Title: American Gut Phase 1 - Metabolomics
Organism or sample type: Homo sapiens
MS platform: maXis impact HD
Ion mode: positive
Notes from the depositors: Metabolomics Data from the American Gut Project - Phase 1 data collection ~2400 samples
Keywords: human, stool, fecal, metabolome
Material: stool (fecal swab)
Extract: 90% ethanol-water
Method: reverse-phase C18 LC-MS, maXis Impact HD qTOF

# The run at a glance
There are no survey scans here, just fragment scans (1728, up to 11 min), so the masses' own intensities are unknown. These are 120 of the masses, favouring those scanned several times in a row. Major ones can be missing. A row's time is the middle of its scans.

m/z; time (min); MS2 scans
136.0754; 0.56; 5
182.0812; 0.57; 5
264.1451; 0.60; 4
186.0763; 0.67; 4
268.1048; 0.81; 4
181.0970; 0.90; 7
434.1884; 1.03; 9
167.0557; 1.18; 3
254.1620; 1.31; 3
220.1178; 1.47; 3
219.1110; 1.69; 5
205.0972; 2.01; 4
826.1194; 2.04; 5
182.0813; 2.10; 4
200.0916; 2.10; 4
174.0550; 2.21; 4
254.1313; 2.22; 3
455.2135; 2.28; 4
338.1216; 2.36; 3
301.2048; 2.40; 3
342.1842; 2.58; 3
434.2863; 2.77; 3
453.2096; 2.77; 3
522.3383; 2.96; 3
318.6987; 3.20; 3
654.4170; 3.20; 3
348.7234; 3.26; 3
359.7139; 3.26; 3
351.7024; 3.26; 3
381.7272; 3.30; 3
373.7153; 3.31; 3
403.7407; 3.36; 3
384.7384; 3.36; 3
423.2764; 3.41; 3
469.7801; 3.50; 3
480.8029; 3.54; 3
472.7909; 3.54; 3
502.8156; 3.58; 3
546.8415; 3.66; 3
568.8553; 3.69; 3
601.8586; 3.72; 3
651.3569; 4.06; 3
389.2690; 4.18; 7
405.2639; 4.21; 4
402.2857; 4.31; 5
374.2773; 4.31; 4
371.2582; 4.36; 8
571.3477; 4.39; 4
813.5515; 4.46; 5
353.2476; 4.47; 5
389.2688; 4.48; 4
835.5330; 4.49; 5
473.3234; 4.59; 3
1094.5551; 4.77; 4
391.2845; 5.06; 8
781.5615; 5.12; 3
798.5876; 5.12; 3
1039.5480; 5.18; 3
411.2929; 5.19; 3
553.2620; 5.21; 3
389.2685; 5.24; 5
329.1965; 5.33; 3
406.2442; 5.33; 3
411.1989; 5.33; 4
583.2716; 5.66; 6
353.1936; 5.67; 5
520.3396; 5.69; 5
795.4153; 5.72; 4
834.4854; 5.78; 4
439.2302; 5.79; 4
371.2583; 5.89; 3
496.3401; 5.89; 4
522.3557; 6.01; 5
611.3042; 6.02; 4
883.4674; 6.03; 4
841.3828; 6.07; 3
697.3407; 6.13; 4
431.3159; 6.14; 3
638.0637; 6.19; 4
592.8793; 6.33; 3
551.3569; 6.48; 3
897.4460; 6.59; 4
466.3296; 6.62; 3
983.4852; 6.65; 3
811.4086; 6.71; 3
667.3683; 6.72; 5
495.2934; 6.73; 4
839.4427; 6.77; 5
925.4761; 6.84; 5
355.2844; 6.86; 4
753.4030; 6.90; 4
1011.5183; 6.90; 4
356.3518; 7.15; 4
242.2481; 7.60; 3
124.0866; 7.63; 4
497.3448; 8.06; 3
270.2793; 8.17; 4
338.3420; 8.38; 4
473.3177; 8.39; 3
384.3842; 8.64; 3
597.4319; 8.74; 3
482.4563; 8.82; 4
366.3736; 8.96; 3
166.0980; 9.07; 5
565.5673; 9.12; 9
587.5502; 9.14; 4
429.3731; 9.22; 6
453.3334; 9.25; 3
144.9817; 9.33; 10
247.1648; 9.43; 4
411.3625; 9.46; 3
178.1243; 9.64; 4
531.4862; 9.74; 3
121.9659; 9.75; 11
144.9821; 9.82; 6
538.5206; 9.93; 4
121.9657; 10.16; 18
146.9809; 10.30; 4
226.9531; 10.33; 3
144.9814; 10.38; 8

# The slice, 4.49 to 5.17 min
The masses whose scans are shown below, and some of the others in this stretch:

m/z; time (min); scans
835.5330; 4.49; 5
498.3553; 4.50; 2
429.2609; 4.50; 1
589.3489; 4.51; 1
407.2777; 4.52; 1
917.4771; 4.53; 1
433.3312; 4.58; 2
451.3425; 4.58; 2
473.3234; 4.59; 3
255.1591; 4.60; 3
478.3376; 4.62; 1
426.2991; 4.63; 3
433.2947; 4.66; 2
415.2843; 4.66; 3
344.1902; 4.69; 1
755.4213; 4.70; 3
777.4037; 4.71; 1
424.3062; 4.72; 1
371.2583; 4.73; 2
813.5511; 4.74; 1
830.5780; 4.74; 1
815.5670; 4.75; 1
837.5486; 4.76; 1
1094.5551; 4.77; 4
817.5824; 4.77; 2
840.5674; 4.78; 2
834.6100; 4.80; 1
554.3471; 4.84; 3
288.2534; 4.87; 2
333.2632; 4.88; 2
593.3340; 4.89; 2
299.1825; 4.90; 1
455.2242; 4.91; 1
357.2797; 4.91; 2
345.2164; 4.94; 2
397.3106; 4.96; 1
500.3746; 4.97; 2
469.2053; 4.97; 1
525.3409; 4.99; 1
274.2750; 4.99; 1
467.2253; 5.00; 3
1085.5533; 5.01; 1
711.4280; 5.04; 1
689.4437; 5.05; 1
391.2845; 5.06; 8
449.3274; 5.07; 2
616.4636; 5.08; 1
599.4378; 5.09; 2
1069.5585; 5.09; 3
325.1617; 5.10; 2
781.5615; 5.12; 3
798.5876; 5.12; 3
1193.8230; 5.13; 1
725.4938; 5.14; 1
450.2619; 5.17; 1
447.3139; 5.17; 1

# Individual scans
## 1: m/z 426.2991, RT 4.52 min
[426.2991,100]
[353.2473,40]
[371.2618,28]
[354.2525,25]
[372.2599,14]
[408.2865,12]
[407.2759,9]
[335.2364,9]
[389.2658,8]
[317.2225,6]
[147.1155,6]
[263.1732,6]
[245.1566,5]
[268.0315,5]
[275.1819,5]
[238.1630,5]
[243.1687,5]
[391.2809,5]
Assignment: Mass differences fit H2O to 408.2865.

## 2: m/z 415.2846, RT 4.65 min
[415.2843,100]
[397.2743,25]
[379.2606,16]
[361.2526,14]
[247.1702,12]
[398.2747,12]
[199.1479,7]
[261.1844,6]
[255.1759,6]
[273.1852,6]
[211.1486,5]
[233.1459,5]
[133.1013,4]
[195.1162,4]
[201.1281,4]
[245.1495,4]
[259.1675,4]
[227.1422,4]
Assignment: Ion formula C26H39O4+; adduct and structure open.

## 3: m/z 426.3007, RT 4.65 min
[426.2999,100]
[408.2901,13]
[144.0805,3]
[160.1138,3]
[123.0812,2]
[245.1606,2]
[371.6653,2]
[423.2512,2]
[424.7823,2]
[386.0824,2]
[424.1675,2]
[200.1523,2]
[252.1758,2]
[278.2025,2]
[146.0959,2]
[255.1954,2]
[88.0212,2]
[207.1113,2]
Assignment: Tentative composition C27H40NO3+.

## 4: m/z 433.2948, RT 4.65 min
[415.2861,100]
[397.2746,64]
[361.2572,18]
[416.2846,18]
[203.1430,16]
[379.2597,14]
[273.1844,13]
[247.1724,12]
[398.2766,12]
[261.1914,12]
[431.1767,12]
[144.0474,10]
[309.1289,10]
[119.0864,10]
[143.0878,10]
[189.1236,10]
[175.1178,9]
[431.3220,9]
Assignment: Ion formula C26H41O5+; adduct and structure open.

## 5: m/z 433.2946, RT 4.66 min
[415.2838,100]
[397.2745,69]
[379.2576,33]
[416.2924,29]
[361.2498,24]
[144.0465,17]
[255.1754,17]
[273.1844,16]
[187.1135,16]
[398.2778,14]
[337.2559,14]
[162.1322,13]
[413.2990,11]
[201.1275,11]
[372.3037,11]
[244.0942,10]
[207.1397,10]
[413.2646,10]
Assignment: Ion formula C26H41O5+; adduct and structure open.
Peak assignments: 416.2924 C26H40O4+•; 415.2838 C26H39O4+; 397.2745 C26H37O3+; 273.1844 C18H25O2+; 201.1275 C14H17O+

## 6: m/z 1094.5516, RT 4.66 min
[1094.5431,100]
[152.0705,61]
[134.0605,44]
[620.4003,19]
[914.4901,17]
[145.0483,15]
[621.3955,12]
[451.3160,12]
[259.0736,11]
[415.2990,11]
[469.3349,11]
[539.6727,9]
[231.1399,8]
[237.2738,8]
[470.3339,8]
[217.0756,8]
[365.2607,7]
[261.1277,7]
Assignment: Low-mass fragments fit 152.0705 C8H10NO2+.

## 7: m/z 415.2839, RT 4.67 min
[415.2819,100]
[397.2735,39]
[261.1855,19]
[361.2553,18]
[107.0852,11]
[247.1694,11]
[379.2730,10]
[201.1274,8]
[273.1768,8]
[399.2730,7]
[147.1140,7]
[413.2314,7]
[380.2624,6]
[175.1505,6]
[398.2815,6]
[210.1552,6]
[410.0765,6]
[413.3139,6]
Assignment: Ion formula C26H39O4+; adduct and structure open.

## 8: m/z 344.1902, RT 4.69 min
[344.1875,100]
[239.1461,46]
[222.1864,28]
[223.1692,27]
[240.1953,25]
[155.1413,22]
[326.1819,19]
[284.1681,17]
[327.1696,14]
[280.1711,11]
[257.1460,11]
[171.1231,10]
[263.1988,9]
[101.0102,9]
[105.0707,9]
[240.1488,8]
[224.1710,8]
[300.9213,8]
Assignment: Mass differences fit C2H4O2 to 284.1681. Low-mass fragments fit 171.1231 C7H15N4O+.

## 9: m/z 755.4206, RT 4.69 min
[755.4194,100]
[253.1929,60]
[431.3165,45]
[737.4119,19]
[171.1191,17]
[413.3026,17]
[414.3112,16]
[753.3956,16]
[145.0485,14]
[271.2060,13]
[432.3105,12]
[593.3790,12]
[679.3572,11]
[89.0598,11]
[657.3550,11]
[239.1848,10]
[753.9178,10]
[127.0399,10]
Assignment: Ion formula C39H63O14+; adduct and structure open. A better scan would help confirm this.

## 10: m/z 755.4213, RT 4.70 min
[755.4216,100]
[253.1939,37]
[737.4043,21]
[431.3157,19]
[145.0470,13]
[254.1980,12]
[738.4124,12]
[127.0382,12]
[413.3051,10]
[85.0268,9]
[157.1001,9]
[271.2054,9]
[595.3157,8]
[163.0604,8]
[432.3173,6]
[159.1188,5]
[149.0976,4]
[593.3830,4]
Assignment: Ion formula C39H63O14+; adduct and structure open.
Ranked candidates for C39H62O14 [M+H]+: 0.04 CC1COC2(OC3CC4C5CC=C6CC(O)CCC6(C)C5CCC4(C)C3C2C)C(OC2OC(COC3OC(CO)C(O)C(O)C3O)C(O)C(O)C2O)C1; 0.04 CC1C2C(CC3C4CC=C5CC(OC6OC(CO)C(O)C(O)C6O)CCC5(C)C4CCC32C)OC12CCC(C)(COC1OC(CO)C(O)C(O)C1O)O2; 0.03 CC1CCC2(OC1)OC1CC3C4CC=C5CC(OC6OC(CO)C(O)C(O)C6O)CCC5(C)C4CCC3(C)C1C2COC1OC(CO)C(O)C(O)C1O; 0.03 CC1=C(CCC(C)COC2OC(CO)C(O)C(O)C2O)OC2CC3C4CC=C5CC(OC6OC(CO)C(O)C(O)C6O)CC(O)C5(C)C4CCC3(C)C12; 0.86 other
Peak assignments: 755.4216 precursor; 593.3830 C37H53O6+; 431.3157 C27H43O4+; 413.3051 C27H41O3+; 271.2054 C19H27O+; 253.1939 C19H25+; 163.0604 C6H11O5+; 157.1001 C12H13+; 127.0382 C6H7O3+

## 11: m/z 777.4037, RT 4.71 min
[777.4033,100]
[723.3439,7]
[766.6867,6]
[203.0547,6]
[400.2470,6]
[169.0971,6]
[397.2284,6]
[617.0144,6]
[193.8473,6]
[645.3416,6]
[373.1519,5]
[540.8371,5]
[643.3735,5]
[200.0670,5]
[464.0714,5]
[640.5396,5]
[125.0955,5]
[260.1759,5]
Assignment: Ion formula C39H62NaO14+; adduct and structure open. Another ion of the same compound would help confirm this.

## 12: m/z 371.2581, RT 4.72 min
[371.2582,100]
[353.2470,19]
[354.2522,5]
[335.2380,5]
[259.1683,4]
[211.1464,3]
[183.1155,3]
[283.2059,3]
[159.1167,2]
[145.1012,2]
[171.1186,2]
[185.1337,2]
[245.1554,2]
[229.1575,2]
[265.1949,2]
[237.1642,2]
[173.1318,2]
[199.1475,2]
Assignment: Ion formula C24H35O3+; adduct and structure open.
Peak assignments: 371.2582 precursor; 353.2470 C24H33O2+; 283.2059 C20H27O+; 265.1949 C20H25+; 259.1683 C17H23O2+; 237.1642 C18H21+; 229.1575 C16H21O+; 199.1475 C15H19+; 183.1155 C14H15+; 173.1318 C13H17+; 159.1167 C12H15+; 145.1012 C11H13+

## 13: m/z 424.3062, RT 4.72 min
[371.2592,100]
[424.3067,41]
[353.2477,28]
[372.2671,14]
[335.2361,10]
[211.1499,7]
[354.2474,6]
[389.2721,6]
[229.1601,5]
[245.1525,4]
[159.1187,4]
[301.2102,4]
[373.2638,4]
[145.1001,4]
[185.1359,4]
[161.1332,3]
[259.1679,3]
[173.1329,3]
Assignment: Ion formula C24H42NO5+; adduct and structure open. A better scan would help confirm this.

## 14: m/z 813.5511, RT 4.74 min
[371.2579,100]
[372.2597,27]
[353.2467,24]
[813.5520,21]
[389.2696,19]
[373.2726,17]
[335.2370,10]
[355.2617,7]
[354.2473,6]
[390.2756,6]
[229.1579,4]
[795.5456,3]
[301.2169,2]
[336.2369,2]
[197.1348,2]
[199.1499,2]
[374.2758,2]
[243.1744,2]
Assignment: Ion formula C48H77O10+; adduct and structure open. Likely class: Steroids and steroid derivatives.
Peak assignments: 813.5520 precursor; 373.2726 C24H37O3+; 371.2579 C24H35O3+; 355.2617 C24H35O2+; 353.2467 C24H33O2+; 335.2370 C24H31O+

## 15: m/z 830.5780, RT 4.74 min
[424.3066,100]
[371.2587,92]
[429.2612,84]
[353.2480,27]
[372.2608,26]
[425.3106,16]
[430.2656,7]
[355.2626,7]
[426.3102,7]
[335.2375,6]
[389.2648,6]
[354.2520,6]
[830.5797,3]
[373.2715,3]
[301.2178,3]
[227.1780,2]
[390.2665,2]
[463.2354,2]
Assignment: Ion formula C48H80NO10+; adduct and structure open. Another ion of the same compound would help confirm this.
Peak assignments: 830.5797 precursor; 429.2612 C26H37O5+; 371.2587 C24H35O3+; 355.2626 C24H35O2+; 353.2480 C24H33O2+; 335.2375 C24H31O+

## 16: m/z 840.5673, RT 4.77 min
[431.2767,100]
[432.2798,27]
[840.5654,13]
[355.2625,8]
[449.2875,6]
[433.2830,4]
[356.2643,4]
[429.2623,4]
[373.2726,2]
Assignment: Tentative composition C48H80NaO10+. What was isolated is the M+1 isotope of that ion.

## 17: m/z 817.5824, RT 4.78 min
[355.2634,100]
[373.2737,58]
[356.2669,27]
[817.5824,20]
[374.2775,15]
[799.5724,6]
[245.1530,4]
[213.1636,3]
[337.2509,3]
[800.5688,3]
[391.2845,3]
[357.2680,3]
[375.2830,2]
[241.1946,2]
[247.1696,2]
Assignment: Ion formula C48H81O10+; adduct and structure open.
Peak assignments: 817.5824 precursor; 799.5724 C48H79O9+; 373.2737 C24H37O3+; 355.2634 C24H35O2+

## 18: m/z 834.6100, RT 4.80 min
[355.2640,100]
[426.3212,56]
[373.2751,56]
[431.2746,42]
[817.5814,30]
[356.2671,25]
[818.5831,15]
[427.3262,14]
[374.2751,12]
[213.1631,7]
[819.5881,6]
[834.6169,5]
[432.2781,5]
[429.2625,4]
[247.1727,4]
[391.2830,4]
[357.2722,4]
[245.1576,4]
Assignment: Ion formula C48H84NO10+; adduct and structure open.

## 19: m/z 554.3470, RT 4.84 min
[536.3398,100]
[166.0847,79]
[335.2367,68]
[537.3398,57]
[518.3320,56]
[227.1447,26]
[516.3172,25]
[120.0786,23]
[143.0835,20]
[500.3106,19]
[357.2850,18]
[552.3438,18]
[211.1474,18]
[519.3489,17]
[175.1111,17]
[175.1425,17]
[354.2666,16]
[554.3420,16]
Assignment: Tentative composition C33H48NO6+.

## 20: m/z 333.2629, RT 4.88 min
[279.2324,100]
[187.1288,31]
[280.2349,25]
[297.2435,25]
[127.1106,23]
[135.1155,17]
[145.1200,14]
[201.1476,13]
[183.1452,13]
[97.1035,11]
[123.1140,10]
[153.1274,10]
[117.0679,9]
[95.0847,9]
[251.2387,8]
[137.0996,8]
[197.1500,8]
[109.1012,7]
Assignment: Tentative composition C18H37O5+.

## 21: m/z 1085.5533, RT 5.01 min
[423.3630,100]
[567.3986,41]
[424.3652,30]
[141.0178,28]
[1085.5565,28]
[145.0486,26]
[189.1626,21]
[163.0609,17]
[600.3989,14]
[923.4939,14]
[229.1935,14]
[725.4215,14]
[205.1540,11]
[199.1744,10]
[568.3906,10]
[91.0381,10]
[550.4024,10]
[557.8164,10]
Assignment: Ion formula C54H85O22+; adduct and structure open.

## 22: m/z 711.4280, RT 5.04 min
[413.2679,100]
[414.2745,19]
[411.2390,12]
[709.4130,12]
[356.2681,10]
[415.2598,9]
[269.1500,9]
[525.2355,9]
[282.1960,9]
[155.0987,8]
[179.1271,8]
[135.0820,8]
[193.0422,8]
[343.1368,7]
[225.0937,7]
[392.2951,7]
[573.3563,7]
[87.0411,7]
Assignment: Unknown.

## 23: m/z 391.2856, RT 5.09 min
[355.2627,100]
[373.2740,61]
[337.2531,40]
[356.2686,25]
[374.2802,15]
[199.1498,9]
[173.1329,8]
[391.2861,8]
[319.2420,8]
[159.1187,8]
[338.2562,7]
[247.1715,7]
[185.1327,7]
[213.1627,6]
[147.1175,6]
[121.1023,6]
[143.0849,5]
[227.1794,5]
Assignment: Ion formula C24H39O4+; adduct and structure open. Possibly formed in the source.
Peak assignments: 391.2861 precursor; 373.2740 C24H37O3+; 355.2627 C24H35O2+; 337.2531 C24H33O+; 319.2420 C24H31+; 227.1794 C17H23+; 213.1627 C16H21+; 185.1327 C14H17+; 173.1329 C13H17+; 143.0849 C11H11+

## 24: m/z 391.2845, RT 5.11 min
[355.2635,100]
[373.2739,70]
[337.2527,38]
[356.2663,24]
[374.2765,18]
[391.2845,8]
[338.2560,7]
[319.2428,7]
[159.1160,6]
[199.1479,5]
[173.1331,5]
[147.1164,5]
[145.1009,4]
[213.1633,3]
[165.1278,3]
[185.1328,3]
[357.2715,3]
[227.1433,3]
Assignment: Ion formula C24H39O4+; adduct and structure open. Likely class: Steroids and steroid derivatives. Possibly formed in the source.
Peak assignments: 391.2845 precursor; 373.2739 C24H37O3+; 355.2635 C24H35O2+; 337.2527 C24H33O+; 199.1479 C15H19+; 173.1331 C13H17+; 159.1160 C12H15+; 147.1164 C11H15+

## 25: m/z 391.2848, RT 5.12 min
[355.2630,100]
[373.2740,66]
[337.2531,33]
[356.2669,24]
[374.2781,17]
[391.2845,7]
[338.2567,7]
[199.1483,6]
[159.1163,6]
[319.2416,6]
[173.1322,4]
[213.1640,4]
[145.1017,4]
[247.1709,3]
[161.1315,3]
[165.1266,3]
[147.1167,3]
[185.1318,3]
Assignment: Ion formula C24H39O4+; adduct and structure open. Possibly formed in the source.
Peak assignments: 391.2845 precursor; 373.2740 C24H37O3+; 355.2630 C24H35O2+; 337.2531 C24H33O+; 319.2416 C24H31+; 199.1483 C15H19+; 159.1163 C12H15+

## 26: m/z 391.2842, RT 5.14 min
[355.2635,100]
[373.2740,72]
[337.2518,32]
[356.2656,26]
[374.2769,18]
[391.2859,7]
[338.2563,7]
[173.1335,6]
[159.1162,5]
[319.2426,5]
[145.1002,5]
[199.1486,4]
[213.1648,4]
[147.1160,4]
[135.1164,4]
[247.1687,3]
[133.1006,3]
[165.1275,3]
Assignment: Ion formula C24H39O4+; adduct and structure open. Likely class: Steroids and steroid derivatives. Possibly formed in the source.
Peak assignments: 391.2859 precursor; 373.2740 C24H37O3+; 355.2635 C24H35O2+; 337.2518 C24H33O+; 319.2426 C24H31+; 199.1486 C15H19+; 159.1162 C12H15+; 147.1160 C11H15+; 145.1002 C11H13+

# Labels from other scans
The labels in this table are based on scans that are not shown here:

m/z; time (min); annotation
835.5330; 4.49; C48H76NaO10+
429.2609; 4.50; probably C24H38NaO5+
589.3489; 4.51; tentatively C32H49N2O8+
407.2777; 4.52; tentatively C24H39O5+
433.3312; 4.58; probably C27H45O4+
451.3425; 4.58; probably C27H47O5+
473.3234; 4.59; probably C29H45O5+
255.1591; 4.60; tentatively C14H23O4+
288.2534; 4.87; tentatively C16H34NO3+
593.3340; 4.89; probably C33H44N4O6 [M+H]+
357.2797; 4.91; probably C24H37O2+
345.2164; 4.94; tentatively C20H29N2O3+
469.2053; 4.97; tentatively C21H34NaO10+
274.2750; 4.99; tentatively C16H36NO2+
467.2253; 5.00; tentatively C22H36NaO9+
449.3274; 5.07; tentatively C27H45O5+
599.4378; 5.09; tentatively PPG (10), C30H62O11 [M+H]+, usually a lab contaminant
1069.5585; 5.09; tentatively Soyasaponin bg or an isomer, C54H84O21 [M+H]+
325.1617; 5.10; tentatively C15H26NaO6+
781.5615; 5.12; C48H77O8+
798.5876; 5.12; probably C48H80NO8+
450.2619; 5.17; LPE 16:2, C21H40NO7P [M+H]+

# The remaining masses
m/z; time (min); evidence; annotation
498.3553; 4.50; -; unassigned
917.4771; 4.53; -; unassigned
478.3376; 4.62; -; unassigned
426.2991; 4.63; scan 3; tentatively C27H40NO3+
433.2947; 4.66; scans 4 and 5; probably C26H41O5+
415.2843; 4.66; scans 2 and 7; probably C26H39O4+
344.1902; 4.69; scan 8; unassigned
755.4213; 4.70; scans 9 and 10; probably C39H63O14+
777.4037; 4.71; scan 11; probably C39H62NaO14+
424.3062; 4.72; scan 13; probably C24H42NO5+
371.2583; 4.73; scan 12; C24H35O3+
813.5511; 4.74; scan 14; C48H77O10+
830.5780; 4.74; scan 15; probably C48H80NO10+
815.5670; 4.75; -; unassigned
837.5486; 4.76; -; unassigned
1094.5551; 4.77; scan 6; unassigned
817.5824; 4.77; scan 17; C48H81O10+
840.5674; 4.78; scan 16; perhaps an isotope peak of C48H80NaO10+
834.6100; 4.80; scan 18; probably C48H84NO10+
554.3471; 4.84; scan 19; tentatively C33H48NO6+
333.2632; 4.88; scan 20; tentatively C18H37O5+
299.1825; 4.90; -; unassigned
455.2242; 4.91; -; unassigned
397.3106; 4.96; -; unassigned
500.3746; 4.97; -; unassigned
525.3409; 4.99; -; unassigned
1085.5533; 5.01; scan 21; probably C54H85O22+
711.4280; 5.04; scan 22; unassigned
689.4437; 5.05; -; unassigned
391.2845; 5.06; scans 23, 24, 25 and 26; C24H39O4+
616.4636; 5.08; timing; probably [M+NH4]+ of the molecule that gives 599.4378 (tentatively PPG (10)), usually a lab contaminant
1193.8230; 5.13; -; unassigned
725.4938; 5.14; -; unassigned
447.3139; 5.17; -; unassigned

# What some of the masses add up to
- At 5.09 min, 2 masses probably come from one molecule, tentatively PPG (10) (C30H62O11), usually a lab contaminant: 599.4378 [M+H]+ and 616.4636 [M+NH4]+.